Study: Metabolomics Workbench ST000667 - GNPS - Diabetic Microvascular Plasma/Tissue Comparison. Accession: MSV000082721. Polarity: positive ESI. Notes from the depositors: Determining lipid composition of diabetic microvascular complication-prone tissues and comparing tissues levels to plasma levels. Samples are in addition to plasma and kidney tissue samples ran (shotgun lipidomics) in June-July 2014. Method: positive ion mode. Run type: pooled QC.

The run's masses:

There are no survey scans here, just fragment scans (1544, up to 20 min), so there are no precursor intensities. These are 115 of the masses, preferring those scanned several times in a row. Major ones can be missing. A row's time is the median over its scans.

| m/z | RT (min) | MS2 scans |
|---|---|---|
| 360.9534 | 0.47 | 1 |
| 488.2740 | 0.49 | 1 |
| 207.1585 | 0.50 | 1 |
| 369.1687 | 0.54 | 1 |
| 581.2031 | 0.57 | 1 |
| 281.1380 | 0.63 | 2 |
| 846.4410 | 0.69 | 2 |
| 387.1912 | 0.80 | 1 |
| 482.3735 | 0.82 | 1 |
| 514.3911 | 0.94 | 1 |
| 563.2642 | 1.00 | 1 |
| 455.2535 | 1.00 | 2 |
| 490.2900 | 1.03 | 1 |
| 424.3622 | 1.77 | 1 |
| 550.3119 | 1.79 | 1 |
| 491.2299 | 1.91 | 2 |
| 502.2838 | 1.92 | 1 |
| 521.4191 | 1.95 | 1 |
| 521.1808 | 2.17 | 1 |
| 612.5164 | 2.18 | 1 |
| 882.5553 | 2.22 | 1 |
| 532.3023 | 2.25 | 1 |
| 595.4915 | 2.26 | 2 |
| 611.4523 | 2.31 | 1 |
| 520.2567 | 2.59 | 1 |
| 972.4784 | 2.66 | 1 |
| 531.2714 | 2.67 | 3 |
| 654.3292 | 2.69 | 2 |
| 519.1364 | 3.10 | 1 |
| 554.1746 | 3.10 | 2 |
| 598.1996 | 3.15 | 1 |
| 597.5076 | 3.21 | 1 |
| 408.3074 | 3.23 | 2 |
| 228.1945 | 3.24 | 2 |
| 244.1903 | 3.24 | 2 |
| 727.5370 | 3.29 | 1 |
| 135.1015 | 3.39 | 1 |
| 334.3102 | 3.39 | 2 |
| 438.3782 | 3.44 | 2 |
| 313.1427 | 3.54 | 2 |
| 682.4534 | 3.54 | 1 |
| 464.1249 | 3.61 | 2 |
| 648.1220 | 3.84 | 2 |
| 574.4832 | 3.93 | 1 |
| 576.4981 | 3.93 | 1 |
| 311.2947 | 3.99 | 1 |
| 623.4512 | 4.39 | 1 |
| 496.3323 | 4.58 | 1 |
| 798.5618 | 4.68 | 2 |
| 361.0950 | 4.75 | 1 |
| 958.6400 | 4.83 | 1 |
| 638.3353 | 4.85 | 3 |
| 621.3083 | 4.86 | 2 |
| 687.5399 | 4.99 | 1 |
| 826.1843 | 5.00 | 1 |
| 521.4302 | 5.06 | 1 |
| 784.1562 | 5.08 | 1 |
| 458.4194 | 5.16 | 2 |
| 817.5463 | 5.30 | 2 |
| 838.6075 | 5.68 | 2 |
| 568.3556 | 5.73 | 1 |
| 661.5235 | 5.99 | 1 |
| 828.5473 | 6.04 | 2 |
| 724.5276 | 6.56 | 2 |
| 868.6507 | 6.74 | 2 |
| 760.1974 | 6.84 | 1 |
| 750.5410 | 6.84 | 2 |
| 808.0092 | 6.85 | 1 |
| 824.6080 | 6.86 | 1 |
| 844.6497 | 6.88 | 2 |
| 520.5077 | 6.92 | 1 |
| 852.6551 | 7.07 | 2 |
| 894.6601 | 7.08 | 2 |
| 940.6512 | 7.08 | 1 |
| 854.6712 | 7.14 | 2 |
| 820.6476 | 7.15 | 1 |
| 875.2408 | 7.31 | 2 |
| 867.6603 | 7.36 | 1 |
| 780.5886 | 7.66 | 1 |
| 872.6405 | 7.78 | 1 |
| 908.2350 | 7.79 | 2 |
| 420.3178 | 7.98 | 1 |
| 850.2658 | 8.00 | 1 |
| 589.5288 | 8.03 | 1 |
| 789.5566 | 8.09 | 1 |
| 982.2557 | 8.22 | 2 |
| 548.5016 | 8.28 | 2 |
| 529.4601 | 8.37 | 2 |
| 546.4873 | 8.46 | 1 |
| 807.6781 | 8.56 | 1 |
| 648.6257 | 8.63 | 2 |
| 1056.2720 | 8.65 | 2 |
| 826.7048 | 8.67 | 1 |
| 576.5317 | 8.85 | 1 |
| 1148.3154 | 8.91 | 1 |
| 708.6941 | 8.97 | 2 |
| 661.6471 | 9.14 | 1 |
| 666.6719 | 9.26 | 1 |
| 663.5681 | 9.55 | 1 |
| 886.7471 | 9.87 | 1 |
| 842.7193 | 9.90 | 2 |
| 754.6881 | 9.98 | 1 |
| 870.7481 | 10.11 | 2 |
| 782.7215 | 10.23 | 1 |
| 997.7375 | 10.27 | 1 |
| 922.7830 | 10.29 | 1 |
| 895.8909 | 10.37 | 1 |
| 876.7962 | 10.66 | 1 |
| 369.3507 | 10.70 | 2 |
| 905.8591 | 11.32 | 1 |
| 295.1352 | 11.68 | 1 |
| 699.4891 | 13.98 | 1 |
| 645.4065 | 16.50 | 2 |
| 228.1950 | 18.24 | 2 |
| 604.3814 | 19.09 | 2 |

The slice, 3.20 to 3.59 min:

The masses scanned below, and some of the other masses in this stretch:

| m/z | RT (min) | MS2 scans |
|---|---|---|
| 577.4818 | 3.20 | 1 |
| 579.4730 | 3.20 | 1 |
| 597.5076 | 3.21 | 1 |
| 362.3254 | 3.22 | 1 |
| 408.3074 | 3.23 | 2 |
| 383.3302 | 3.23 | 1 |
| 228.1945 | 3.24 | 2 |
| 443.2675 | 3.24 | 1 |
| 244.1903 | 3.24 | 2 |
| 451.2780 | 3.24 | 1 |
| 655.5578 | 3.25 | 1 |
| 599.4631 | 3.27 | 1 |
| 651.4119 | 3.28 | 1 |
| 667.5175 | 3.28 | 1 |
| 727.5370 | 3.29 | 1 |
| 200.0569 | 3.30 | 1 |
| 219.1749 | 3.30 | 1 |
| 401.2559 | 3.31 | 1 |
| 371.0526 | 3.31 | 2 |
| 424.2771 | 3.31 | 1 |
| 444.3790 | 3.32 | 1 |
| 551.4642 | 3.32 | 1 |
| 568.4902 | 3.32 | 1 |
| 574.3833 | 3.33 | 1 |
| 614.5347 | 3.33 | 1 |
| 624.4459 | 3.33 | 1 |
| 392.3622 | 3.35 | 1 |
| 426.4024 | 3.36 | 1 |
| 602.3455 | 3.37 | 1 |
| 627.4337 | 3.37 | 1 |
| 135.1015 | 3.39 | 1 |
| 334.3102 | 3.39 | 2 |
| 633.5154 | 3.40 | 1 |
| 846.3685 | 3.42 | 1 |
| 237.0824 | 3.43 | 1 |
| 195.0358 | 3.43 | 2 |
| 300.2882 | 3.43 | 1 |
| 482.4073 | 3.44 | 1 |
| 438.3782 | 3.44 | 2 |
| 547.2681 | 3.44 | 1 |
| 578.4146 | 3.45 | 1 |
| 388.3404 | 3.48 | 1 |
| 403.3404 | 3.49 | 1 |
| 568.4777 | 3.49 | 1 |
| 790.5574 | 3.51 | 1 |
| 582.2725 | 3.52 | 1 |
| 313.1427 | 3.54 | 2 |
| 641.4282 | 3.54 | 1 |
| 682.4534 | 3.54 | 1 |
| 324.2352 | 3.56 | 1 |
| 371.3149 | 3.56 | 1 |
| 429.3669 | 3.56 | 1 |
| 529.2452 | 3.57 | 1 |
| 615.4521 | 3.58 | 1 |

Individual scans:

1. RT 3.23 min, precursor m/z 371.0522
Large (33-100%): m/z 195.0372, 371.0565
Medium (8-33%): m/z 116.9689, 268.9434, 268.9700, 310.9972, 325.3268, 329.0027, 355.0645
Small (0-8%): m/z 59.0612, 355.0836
Reads as metal adduct ion.

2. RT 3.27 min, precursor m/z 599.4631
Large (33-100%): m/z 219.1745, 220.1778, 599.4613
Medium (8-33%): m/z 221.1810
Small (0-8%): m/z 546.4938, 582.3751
Tentative composition C36H64NaO5+. This ion alone may not settle the call.

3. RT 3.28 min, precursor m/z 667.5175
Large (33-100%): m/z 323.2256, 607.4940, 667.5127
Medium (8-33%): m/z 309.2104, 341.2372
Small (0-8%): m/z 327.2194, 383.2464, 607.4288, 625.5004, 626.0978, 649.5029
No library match. Candidate ion formulas, none certain: C45H67N2O2+ 0.66; C38H71N2O7+ 0.09. Top candidate: [M+H]+ of C45H66N2O2. If C45H67N2O2+: fragments: 625.5004 C44H65O2+, 607.4940 C44H63O+, 383.2464 C27H31N2+.

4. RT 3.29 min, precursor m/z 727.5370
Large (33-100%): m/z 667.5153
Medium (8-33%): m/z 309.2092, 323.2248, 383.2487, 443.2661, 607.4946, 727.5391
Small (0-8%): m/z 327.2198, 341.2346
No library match. Candidate ion formulas, none certain: C40H76N2O7P+ 0.08.

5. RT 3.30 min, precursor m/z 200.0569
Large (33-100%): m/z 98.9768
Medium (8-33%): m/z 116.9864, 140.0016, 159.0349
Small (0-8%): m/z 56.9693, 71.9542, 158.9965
Likely calcium adduct ion: CaC7H14NO3+.

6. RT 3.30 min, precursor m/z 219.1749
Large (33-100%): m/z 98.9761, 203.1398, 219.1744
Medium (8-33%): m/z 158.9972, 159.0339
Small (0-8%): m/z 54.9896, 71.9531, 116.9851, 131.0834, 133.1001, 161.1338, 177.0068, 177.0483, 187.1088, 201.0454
The ion is C15H23O+. A better scan would help confirm this. Some main peaks are unassigned, so the spectrum may be mixed.

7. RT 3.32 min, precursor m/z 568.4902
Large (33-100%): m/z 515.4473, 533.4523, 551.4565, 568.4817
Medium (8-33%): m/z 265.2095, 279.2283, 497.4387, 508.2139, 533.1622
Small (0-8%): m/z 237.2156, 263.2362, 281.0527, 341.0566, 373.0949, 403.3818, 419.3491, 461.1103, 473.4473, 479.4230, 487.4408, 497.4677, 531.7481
Tentative composition C34H66NO5+.

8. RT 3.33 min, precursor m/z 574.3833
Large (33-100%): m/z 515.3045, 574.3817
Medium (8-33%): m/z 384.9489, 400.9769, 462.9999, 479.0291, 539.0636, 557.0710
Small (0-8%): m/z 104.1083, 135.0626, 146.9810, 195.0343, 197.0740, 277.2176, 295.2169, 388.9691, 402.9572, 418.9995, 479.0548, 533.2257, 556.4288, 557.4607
The ion is C28H58NNaO7P+.

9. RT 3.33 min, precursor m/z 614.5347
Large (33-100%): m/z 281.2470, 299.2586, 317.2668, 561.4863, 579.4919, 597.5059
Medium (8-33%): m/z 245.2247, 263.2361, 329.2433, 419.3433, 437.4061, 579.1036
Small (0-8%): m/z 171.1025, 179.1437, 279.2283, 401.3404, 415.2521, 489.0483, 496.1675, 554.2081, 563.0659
Ion C36H72NO6+, likely [M+NH4]+ of C36H68O6; structure open.
Assigned peaks: 171.1025: C9H15O3+ | 179.1437: C12H19O+ | 263.2361: C18H31O+ | 281.2470: C18H33O2+ | 299.2586: C18H35O3+ | 317.2668: C18H37O4+ | 561.4863: C36H65O4+ (2 H2O + NH3 lost) | 597.5059: C36H69O6+ (NH3 lost)

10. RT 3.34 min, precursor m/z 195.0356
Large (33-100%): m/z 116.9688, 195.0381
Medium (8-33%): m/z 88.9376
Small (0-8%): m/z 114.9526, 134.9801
Reads as inorganic or metal-containing ion.

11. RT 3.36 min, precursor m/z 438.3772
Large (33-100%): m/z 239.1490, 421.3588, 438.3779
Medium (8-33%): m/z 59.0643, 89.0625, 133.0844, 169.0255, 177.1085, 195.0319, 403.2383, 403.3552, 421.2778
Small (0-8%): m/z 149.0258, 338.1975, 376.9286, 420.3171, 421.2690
The ion is C23H52NO6+. A better scan would help confirm this.

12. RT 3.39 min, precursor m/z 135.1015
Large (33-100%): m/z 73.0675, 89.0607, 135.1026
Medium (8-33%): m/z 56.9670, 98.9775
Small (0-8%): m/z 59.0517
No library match. Formula: undetermined. Precursor loses C2H6O to 89.0607. Fragments with one fitting formula: 89.0607 C4H9O2+. Commonly read as 89.0607 (polyethylene glycol unit), though other structures fit.

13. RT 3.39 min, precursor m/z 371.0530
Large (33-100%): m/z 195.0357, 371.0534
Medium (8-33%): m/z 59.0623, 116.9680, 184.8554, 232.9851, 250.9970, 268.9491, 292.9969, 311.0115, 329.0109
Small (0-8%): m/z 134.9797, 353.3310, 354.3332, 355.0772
Reads as metal adduct ion. A better scan would help confirm this.

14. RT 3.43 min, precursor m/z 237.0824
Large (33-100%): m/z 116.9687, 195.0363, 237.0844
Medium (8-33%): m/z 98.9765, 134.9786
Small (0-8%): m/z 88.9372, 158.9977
Reads as inorganic or metal-containing ion.

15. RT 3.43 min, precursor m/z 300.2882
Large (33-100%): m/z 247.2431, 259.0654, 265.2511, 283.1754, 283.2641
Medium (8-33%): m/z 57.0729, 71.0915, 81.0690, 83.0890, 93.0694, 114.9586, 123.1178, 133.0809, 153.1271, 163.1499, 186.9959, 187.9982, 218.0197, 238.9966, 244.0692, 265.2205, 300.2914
The ion is C18H38NO2+. A better scan would help confirm this.
Assigned peaks: 81.0690: C6H9+ | 93.0694: C7H9+ | 123.1178: C9H15+ | 153.1271: C10H17O+ | 163.1499: C12H19+ | 247.2431: C18H31+ (2 H2O + NH3 lost) | 265.2511: C18H33O+ (H2O + NH3 lost) | 283.2641: C18H35O2+ (NH3 lost) | 300.2914: C18H38NO2+ precursor

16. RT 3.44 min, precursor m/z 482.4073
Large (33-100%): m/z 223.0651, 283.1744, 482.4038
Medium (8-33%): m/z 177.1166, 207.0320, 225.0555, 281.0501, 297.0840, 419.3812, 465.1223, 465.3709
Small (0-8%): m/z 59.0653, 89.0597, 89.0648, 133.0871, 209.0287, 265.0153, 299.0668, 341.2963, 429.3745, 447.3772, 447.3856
Ion C25H56NO7+, likely [M+NH4]+ of C25H52O7; structure open.

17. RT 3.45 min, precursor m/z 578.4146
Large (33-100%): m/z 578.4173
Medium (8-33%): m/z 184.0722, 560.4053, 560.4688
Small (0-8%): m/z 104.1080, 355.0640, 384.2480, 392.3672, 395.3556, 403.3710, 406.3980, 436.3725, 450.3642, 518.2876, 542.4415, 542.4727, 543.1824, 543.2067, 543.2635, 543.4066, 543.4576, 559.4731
lysophosphatidylcholine; LPC 22:1; C30H60NO7P; [M+H]+. Double-bond position and branching are not determined.
Assigned peaks: 104.1080: C5H14NO+ | 184.0722: C5H15NO4P+ | 560.4053: C30H59NO6P+ (H2O lost) | 578.4173: C30H61NO7P+ precursor

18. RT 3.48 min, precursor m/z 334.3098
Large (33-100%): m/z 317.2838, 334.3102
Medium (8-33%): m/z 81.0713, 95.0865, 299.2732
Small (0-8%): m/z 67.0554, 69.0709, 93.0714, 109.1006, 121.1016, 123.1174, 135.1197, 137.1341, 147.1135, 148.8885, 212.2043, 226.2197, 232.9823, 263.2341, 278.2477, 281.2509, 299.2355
The ion is C22H40NO+.
Assigned peaks: 67.0554: C5H7+ | 69.0709: C5H9+ | 81.0713: C6H9+ | 93.0714: C7H9+ | 95.0865: C7H11+ | 109.1006: C8H13+ | 121.1016: C9H13+ | 123.1174: C9H15+ | 137.1341: C10H17+ (C12H23NO lost) | 278.2477: C18H32NO+ (C4H8 lost) | 299.2732: C22H35+ (H2O + NH3 lost) | 317.2838: C22H37O+ (NH3 lost) | 334.3102: C22H40NO+ precursor

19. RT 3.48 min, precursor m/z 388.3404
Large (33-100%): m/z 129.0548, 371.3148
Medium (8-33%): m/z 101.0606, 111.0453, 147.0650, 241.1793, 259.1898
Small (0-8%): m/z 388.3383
The ion is C22H46NO4+. Likely class: Fatty Acyls.
Assigned peaks: 101.0606: C5H9O2+ | 111.0453: C6H7O2+ | 129.0548: C6H9O3+ | 147.0650: C6H11O4+ | 259.1898: C14H27O4+ (C8H19N lost) | 371.3148: C22H43O4+ (NH3 lost)

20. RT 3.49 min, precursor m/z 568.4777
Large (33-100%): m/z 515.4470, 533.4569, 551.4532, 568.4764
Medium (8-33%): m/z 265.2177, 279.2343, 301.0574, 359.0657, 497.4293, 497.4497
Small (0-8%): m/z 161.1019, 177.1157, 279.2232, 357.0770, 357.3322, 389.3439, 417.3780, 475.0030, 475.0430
Tentative composition C30H66NO8+. A better scan would help confirm this.

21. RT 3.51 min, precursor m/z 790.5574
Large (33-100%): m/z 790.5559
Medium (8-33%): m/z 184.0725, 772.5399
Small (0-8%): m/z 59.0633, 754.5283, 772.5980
Tentative composition C42H81NO10P+. A better scan would help confirm this.

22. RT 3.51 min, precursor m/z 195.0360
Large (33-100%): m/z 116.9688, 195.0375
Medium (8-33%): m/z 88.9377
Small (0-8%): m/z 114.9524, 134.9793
Reads as inorganic or metal-containing ion.

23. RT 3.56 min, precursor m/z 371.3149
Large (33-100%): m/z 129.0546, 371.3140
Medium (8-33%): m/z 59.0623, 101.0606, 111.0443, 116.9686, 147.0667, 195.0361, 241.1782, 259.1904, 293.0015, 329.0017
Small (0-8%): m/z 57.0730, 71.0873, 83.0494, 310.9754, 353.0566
[M+H]+ of C22H42O4, probably Di(2-ethylhexyl) adipate, CCCCC(CC)COC(=O)CCCCC(=O)OCC(CC)CCCC. Likely class: Fatty Acyls. A better scan would help confirm this.
Assigned peaks: 83.0494: C5H7O+ | 101.0606: C5H9O2+ | 111.0443: C6H7O2+ | 129.0546: C6H9O3+ | 147.0667: C6H11O4+ | 259.1904: C14H27O4+ from *OC(=O)CCCCC(=O)OCC(CC)CCCC | 371.3140: C22H43O4+ precursor
Structure candidates for C22H42O4 [M+H]+, most likely first: Di(2-ethylhexyl) adipate, CCCCC(CC)COC(=O)CCCCC(=O)OCC(CC)CCCC: 0.70 | Dioctyl adipate, CCCCCCCCOC(=O)CCCCC(=O)OCCCCCCCC: 0.04 | none of these: 0.26

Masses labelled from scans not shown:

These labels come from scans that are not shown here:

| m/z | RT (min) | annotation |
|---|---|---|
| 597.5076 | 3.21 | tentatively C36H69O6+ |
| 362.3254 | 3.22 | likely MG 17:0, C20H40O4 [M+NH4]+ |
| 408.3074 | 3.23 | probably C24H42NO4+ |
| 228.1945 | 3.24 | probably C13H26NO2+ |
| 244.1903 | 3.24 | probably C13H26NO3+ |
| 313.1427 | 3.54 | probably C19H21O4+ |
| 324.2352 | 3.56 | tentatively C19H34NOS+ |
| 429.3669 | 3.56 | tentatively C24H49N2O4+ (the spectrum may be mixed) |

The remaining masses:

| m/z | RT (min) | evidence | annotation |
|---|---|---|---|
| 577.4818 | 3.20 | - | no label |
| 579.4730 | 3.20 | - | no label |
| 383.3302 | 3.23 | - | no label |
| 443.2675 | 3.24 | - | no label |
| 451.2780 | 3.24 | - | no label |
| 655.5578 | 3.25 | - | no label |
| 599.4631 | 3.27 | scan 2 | tentatively C36H64NaO5+ |
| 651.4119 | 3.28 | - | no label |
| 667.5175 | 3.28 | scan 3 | no label |
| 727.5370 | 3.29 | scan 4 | no label |
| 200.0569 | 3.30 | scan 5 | probably a calcium adduct ion |
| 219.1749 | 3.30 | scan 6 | probably C15H23O+ (the spectrum may be mixed) |
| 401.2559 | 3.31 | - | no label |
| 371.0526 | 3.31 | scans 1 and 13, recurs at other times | probably a metal adduct ion (perhaps background, or a peak's tail) |
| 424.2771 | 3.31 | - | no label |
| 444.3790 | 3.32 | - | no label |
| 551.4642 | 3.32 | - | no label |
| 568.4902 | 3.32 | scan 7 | tentatively C34H66NO5+ |
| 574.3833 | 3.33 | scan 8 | probably C28H58NNaO7P+ |
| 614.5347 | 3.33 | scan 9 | probably C36H68O6 [M+NH4]+ |
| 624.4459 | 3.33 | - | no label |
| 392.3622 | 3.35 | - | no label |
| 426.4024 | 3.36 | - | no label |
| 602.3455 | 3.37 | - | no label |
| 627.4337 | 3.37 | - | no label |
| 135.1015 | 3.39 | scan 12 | no label |
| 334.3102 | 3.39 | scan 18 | C22H40NO+ |
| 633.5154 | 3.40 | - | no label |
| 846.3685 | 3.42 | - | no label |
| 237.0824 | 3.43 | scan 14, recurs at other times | probably an inorganic or metal-containing ion (perhaps background, or a peak's tail) |
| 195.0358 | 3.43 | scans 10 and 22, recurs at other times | probably an inorganic or metal-containing ion (perhaps background, or a peak's tail) |
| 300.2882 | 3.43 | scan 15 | probably C18H38NO2+ |
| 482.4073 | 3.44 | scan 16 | probably C25H52O7 [M+NH4]+ |
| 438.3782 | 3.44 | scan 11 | probably C23H52NO6+ |
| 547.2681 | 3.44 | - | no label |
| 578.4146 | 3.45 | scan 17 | LPC 22:1, C30H60NO7P [M+H]+ |
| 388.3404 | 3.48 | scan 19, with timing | probably [M+NH4]+ of the molecule that gives 371.3149 (likely Di(2-ethylhexyl) adipate), usually a lab contaminant |
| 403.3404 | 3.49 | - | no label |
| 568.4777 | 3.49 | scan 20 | tentatively C30H66NO8+ |
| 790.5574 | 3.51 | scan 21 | tentatively C42H81NO10P+ |
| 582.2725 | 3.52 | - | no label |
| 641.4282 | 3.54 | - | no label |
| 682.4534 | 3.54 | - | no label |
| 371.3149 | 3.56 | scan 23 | likely Di(2-ethylhexyl) adipate, C22H42O4 [M+H]+, usually a lab contaminant |
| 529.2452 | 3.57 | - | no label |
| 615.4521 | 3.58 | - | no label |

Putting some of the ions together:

- At 3.56 min, 2 masses probably come from one molecule, likely Di(2-ethylhexyl) adipate (C22H42O4), usually a lab contaminant: 371.3149 [M+H]+ and 388.3404 [M+NH4]+.